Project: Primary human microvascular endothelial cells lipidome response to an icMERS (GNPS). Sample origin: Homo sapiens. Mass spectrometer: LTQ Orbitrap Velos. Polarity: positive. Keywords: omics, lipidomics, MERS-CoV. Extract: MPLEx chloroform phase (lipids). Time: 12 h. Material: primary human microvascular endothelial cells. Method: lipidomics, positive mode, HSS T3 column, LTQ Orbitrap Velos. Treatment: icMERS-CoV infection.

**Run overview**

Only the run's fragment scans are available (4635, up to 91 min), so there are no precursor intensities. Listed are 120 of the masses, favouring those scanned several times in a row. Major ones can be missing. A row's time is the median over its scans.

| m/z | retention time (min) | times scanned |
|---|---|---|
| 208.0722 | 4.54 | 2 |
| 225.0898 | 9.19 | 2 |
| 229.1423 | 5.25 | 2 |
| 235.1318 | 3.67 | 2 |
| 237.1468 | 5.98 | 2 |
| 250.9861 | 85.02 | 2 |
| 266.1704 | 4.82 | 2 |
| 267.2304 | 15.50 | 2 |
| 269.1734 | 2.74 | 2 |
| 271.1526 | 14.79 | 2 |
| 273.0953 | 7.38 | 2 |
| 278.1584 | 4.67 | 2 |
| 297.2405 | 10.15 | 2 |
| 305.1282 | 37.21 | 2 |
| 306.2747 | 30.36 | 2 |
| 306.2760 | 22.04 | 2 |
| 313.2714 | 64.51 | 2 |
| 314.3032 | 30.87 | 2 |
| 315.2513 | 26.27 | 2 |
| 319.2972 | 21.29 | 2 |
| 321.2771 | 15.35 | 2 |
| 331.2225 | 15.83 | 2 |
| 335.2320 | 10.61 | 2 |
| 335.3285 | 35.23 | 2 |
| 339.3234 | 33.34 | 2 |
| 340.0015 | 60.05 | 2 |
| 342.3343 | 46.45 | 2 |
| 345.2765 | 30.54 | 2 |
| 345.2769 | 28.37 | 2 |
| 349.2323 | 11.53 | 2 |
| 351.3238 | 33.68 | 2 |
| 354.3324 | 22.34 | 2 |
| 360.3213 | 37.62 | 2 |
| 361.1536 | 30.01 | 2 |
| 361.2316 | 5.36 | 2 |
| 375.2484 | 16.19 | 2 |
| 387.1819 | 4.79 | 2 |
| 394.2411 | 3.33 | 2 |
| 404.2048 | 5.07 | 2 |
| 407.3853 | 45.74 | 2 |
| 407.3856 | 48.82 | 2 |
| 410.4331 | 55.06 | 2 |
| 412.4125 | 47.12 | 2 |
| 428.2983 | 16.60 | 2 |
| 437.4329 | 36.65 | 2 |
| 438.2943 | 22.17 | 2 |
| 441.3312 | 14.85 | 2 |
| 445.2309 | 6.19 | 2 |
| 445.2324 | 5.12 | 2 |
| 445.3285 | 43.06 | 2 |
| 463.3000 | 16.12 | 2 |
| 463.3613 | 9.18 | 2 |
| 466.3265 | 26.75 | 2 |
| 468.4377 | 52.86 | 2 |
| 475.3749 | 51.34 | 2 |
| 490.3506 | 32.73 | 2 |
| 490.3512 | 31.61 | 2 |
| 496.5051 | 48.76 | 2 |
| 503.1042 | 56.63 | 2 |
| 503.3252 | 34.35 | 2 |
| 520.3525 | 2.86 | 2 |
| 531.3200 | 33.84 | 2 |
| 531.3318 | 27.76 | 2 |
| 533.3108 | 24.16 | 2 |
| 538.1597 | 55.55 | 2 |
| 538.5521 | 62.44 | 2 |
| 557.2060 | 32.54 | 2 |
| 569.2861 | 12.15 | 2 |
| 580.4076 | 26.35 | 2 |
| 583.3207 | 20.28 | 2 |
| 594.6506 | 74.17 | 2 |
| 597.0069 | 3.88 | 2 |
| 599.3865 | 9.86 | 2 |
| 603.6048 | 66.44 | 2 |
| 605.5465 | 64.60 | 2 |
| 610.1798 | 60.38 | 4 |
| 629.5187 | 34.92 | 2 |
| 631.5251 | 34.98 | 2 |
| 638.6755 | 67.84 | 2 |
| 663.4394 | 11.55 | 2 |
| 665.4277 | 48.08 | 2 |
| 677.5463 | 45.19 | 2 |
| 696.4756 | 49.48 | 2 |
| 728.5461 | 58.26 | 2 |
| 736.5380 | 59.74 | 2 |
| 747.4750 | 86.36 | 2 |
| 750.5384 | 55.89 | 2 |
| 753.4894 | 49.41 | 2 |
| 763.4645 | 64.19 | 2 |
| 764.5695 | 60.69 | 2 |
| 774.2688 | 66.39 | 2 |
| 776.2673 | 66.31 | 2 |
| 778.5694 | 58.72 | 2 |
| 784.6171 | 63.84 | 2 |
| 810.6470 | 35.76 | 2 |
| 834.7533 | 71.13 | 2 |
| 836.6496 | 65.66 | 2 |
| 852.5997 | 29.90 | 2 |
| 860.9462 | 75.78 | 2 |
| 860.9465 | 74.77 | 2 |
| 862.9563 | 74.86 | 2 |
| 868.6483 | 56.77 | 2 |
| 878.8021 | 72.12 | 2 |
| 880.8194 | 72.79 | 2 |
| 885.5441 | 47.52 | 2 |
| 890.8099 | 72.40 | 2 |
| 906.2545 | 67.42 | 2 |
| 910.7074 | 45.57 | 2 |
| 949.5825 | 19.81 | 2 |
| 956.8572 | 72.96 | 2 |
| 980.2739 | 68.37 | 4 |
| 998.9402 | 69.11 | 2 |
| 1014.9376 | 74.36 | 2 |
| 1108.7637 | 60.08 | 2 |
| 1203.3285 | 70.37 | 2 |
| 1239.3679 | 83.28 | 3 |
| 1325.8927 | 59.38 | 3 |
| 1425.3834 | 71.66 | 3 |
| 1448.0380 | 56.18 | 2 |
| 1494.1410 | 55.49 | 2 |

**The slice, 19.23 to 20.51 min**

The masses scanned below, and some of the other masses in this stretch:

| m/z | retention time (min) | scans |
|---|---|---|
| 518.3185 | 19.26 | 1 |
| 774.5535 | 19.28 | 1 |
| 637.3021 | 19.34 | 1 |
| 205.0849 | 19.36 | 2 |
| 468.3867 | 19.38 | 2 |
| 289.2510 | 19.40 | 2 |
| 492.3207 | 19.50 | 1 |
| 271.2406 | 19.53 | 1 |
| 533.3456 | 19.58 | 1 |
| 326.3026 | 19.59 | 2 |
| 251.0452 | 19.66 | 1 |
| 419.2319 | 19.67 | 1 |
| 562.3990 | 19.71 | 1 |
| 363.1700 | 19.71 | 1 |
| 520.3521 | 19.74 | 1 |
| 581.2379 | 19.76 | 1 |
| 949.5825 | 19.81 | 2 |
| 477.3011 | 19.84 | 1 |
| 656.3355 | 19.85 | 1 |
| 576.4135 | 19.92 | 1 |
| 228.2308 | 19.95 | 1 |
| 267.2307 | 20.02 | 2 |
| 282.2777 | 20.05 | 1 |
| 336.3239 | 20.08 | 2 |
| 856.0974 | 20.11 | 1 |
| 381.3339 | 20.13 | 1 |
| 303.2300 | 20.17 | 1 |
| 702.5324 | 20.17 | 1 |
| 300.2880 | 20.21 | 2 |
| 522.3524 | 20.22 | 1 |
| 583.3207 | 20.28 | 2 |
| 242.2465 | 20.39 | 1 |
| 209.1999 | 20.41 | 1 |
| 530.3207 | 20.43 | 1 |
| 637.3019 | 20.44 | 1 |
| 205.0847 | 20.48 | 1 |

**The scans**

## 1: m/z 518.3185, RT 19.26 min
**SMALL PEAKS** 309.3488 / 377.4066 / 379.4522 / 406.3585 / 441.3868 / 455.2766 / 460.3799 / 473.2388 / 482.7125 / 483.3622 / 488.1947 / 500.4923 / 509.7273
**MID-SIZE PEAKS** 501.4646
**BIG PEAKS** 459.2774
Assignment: Ion formula C24H50NNaO7P+; adduct and structure open. This scan alone may not settle the call. Some main peaks are unassigned, so the spectrum may be mixed.

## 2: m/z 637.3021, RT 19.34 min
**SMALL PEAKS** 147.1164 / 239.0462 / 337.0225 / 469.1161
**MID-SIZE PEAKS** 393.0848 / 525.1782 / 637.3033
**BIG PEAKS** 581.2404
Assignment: Formula only (level 4): C29H48O15, [M+H]+.
Peaks:
  637.3033: C29H49O15+ (precursor)
  581.2404: C25H41O15+ (loss of C4H8)
  525.1782: C21H33O15+ (loss of C8H16)
  393.0848: C11H21O15+

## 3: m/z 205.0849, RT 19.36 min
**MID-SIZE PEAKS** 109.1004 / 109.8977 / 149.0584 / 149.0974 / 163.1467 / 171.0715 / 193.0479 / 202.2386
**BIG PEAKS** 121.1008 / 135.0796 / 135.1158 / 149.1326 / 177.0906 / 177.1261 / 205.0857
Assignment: Tentative composition C12H13O3+.

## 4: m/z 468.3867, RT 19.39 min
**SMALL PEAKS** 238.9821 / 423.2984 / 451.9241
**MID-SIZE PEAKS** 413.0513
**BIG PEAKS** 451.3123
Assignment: Tentative composition C24H54NO7+. This scan alone may not settle the call. Some main peaks are unassigned, so the spectrum may be mixed.

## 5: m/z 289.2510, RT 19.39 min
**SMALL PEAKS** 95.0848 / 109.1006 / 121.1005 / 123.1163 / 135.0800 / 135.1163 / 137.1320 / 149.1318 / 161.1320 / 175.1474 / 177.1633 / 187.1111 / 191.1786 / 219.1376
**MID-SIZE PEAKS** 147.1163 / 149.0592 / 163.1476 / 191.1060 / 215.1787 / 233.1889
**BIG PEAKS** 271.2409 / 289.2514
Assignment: Ion formula C20H33O+; adduct and structure open.
Peaks:
  289.2514: C20H33O+ (precursor)
  271.2409: C20H31+ (loss of H2O)
  233.1889: C16H25O+ (loss of C4H8)
  215.1787: C16H23+ (loss of C4H10O)
  191.1786: C14H23+ (loss of C6H10O)
  177.1633: C13H21+ (loss of C7H12O)
  175.1474: C13H19+ (loss of C7H14O)
  163.1476: C12H19+ (loss of C8H14O)
  161.1320: C12H17+ (loss of C8H16O)
  149.1318: C11H17+ (loss of C9H16O)
  147.1163: C11H15+ (loss of C9H18O)
  137.1320: C10H17+ (loss of C10H16O)
  135.1163: C10H15+ (loss of C10H18O)
  135.0800: C9H11O+ (loss of C11H22)
  123.1163: C9H15+ (loss of C11H18O)
  121.1005: C9H13+ (loss of C11H20O)
  109.1006: C8H13+ (loss of C12H20O)
  95.0848: C7H11+ (loss of C13H22O)

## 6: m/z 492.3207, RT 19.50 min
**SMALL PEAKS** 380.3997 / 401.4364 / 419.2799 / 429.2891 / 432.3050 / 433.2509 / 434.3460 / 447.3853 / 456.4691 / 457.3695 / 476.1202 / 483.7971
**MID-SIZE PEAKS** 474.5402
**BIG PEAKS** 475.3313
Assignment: Tentative composition C28H47NO4P+. This scan alone may not settle the call. Some main peaks are unassigned, so the spectrum may be mixed.

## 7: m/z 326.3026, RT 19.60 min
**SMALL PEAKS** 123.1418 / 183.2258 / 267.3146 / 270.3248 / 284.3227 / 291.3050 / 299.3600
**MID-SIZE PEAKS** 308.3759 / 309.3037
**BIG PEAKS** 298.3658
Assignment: Tentative composition C20H40NO2+.

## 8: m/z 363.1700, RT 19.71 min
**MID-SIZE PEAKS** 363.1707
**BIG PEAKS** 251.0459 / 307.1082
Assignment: Ion C20H28O4P+, likely [M+H]+ of C20H27O4P; structure open.
Candidates for C20H27O4P [M+H]+, with the chance of each:
  bis(4-tert-butylphenyl) hydrogen phosphate, CC(C)(C)c1ccc(OP(=O)(O)Oc2ccc(C(C)(C)C)cc2)cc1, p=28%
  bis(2-tert-butylphenyl) hydrogen phosphate, CC(C)(C)c1ccccc1OP(=O)(O)Oc1ccccc1C(C)(C)C, p=8%
  something else, p=64%
Peaks:
  363.1707: C20H28O4P+ (precursor)
  307.1082: C16H20O4P+ (loss of C4H8)
  251.0459: C12H12O4P+ (loss of C8H16)

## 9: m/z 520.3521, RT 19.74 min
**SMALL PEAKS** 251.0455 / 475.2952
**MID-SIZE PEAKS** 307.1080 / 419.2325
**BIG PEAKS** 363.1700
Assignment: Ion C30H51NO4P+, likely [M+NH4]+ of C30H47O4P; structure open.
Candidates for C30H47O4P [M+NH4]+, with the chance of each:
  bis(2,4-ditert-butylphenyl) ethyl phosphate, CCOP(=O)(Oc1ccc(C(C)(C)C)cc1C(C)(C)C)Oc1ccc(C(C)(C)C)cc1C(C)(C)C, p=37%
  something else, p=63%
Peaks:
  419.2325: C24H36O4P+ (loss of C6H15N)
  363.1700: C20H28O4P+ (loss of C10H23N)
  307.1080: C16H20O4P+

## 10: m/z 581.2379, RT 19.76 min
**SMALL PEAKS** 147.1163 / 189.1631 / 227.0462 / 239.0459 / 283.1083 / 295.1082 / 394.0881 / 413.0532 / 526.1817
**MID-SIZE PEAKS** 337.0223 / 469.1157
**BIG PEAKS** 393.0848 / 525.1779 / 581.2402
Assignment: Formula candidates: C23H42NaO15+, score 0.61. The first would be C23H42O15 as [M+Na]+. Under C23H42NaO15+: assigned ions: 525.1779 C19H34NaO15+, 469.1157 C15H26NaO15+, 393.0848 C11H21O15+, 147.1163 C11H15+. Neutral losses: C4H8 to 525.1779.

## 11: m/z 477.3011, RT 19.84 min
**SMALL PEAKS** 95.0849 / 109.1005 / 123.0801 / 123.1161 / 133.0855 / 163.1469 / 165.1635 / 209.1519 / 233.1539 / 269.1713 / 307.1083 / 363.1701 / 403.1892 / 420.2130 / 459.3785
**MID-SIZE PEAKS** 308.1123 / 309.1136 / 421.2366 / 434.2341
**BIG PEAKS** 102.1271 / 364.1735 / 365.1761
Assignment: By mass alone: 165.1635 C12H21+, 163.1469 C12H19+, 133.0855 C6H13O3+, 123.1161 C9H15+, 123.0801 C8H11O+, 109.1005 C8H13+, 102.1271 C6H16N+.

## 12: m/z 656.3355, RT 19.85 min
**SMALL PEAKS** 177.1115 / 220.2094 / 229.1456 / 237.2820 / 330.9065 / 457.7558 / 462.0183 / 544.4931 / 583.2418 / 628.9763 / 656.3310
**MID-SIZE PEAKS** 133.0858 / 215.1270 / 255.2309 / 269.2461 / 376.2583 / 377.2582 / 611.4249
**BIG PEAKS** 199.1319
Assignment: Formula candidates: C34H51NNaO10+, score 0.11. By mass alone: 133.0858 C6H13O3+.

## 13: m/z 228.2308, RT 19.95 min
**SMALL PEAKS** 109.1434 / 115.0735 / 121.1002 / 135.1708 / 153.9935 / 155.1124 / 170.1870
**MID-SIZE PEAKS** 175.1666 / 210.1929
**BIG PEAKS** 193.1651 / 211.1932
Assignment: Tentative composition C14H30NO+. This scan alone may not settle the call. Some main peaks are unassigned, so the spectrum may be mixed.

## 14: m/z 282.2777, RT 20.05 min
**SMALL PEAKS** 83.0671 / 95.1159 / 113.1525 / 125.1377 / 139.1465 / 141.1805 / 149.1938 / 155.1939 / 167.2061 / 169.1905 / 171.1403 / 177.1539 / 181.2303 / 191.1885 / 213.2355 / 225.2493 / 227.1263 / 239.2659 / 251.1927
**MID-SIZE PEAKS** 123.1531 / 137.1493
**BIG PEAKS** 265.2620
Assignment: Tentative composition C18H36NO+. Some main peaks are unassigned, so the spectrum may be mixed.

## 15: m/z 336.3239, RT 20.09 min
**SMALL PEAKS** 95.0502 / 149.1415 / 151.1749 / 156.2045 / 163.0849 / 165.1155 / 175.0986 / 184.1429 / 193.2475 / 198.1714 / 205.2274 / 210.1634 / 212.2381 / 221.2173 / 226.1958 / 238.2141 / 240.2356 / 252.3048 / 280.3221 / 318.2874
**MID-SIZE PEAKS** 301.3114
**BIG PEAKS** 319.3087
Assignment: Ion formula C22H42NO+; adduct and structure open. This scan alone may not settle the call. Some main peaks are unassigned, so the spectrum may be mixed.

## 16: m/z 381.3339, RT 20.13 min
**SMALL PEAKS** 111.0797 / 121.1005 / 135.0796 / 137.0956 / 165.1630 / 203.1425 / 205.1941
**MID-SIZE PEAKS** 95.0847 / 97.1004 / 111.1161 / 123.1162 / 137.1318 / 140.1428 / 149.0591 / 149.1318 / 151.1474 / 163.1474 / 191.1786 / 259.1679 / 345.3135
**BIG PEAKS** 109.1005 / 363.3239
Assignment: Ion C24H45O3+, likely [M+H]+ of C24H44O3; structure open.
Peaks:
  363.3239: C24H43O2+ (loss of H2O)
  345.3135: C24H41O+ (loss of 2 H2O)
  205.1941: C15H25+ (loss of C9H20O3)
  203.1425: C14H19O+
  191.1786: C14H23+ (loss of C10H22O3)
  165.1630: C12H21+
  163.1474: C12H19+
  151.1474: C11H19+
  149.1318: C11H17+
  137.1318: C10H17+
  137.0956: C9H13O+
  135.0796: C9H11O+
  123.1162: C9H15+
  121.1005: C9H13+
  111.1161: C8H15+
  111.0797: C7H11O+
  109.1005: C8H13+
  97.1004: C7H13+
  95.0847: C7H11+

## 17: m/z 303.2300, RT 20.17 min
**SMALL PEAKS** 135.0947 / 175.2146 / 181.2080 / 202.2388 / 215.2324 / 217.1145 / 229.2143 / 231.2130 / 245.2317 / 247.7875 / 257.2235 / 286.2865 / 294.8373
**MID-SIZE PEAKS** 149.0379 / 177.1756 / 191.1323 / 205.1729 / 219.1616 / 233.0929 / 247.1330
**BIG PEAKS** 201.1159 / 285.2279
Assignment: Tentative composition C20H31O2+. This scan alone may not settle the call. Some main peaks are unassigned, so the spectrum may be mixed.

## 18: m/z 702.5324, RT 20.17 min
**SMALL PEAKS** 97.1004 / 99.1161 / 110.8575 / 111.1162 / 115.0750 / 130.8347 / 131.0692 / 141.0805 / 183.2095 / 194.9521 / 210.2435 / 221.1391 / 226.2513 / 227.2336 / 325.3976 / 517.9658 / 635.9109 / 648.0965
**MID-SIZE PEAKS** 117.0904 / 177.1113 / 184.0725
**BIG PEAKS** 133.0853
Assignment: Ion C35H76NO12+, likely [M+NH4]+ of C35H72O12; structure open.
Candidates for C35H72O12 [M+NH4]+, with the chance of each:
  CCCCCCCCCCCCCOCCOCCOCCOCCOCCOCCOCCOCCOCCOCCOCCO, p=26%
  CC(C)CCCCCCCCCCOCCOCCOCCOCCOCCOCCOCCOCCOCCOCCOCCO, p=11%
  something else, p=63%
Peaks:
  177.1113: C8H17O4+
  133.0853: C6H13O3+
  131.0692: C6H11O3+
  117.0904: C6H13O2+

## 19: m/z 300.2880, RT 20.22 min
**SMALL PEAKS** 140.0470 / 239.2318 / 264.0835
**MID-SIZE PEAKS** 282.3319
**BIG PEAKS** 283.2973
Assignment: Ion formula C18H38NO2+; adduct and structure open. Some main peaks are unassigned, so the spectrum may be mixed.

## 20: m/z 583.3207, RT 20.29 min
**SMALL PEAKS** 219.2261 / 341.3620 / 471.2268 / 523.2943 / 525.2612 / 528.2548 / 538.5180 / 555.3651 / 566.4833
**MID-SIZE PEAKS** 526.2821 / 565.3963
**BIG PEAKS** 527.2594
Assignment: Ion formula C32H48NaO8+; adduct and structure open.
Peaks:
  527.2594: C28H40NaO8+ (loss of C4H8)

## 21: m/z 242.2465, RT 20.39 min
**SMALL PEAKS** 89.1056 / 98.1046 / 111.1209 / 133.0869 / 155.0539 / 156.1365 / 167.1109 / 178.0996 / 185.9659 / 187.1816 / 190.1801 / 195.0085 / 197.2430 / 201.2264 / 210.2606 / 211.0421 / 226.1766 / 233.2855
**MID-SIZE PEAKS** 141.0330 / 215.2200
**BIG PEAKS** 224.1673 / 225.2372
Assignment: Tentative composition C15H32NO+. Some main peaks are unassigned, so the spectrum may be mixed.

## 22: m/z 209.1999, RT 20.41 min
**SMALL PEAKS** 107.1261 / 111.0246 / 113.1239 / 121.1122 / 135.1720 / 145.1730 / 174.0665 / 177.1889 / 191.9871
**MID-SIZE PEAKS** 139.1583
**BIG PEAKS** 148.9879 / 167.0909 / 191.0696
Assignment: Ion formula C13H25N2+; adduct and structure open. This scan alone may not settle the call. Some main peaks are unassigned, so the spectrum may be mixed.

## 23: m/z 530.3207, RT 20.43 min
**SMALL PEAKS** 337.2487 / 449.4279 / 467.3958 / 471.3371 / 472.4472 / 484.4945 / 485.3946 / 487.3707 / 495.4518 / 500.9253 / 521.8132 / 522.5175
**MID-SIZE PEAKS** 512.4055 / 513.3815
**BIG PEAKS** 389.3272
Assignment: A weak lead: LPE 22:4, C27H48NO7P, [M+H]+. This scan alone may not settle the call.
Peaks:
  389.3272: C25H43NO2+•

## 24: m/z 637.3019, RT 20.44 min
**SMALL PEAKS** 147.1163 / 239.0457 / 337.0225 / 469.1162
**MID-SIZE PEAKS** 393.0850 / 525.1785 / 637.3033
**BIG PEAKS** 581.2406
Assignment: Tentative composition C33H51O8P2+. Another ion of the same compound would help confirm this.
Peaks:
  637.3033: C33H51O8P2+ (precursor)
  581.2406: C29H43O8P2+ (loss of C4H8)
  525.1785: C25H35O8P2+ (loss of C8H16)
  469.1162: C21H27O8P2+ (loss of C12H24)
  393.0850: C15H23O8P2+
  337.0225: C11H15O8P2+

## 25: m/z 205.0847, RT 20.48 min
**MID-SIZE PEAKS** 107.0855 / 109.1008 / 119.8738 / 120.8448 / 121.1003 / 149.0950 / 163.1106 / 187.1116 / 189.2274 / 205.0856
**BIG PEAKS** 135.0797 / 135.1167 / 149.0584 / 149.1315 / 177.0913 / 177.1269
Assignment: Ion formula C12H13O3+; adduct and structure open. This scan alone may not settle the call.

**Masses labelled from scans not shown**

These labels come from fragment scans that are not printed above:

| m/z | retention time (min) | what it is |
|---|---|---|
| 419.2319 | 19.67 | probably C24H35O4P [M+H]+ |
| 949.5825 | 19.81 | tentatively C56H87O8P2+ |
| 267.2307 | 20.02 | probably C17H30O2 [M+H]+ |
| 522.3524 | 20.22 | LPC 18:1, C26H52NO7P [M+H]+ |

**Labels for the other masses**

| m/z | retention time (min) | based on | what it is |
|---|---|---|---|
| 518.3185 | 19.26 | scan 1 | probably C24H50NNaO7P+ (the spectrum may be mixed) |
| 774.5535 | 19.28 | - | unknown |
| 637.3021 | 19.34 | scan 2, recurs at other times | probably C29H48O15 [M+H]+ (perhaps background, or a peak's tail) |
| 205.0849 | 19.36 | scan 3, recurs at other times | tentatively C12H13O3+ (perhaps background, or a peak's tail) |
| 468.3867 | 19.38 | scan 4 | tentatively C24H54NO7+ (the spectrum may be mixed) |
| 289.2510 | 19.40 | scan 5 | C20H33O+ |
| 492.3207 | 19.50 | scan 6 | tentatively C28H47NO4P+ (the spectrum may be mixed) |
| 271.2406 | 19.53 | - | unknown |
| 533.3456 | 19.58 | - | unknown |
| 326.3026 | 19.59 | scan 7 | tentatively C20H40NO2+ |
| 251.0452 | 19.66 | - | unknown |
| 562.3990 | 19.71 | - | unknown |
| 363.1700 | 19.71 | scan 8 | probably C20H27O4P [M+H]+ |
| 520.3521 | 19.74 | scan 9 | probably C30H47O4P [M+NH4]+ |
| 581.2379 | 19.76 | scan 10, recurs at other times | unknown (perhaps background, or a peak's tail) |
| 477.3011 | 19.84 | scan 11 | unknown |
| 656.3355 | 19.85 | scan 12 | unknown |
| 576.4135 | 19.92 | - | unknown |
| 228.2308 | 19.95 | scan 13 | tentatively C14H30NO+ (the spectrum may be mixed) |
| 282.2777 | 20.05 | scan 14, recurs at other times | tentatively C18H36NO+ (the spectrum may be mixed) (perhaps background, or a peak's tail) |
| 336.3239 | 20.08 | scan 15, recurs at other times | probably C22H42NO+ (the spectrum may be mixed) (perhaps background, or a peak's tail) |
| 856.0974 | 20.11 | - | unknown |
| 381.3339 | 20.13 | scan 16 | probably C24H44O3 [M+H]+ |
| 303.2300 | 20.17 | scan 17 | tentatively C20H31O2+ (the spectrum may be mixed) |
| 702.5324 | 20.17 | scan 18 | probably C35H72O12 [M+NH4]+ |
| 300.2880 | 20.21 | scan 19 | probably C18H38NO2+ (the spectrum may be mixed) |
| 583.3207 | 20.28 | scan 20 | C32H48NaO8+ |
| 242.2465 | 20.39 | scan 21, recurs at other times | tentatively C15H32NO+ (the spectrum may be mixed) (perhaps background, or a peak's tail) |
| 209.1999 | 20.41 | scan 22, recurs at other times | probably C13H25N2+ (the spectrum may be mixed) (perhaps background, or a peak's tail) |
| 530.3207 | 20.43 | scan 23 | tentatively LPE 22:4, C27H48NO7P [M+H]+ |
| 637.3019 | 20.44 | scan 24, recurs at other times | tentatively C33H51O8P2+ (perhaps background, or a peak's tail) |
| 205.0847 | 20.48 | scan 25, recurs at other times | probably C12H13O3+ (perhaps background, or a peak's tail) |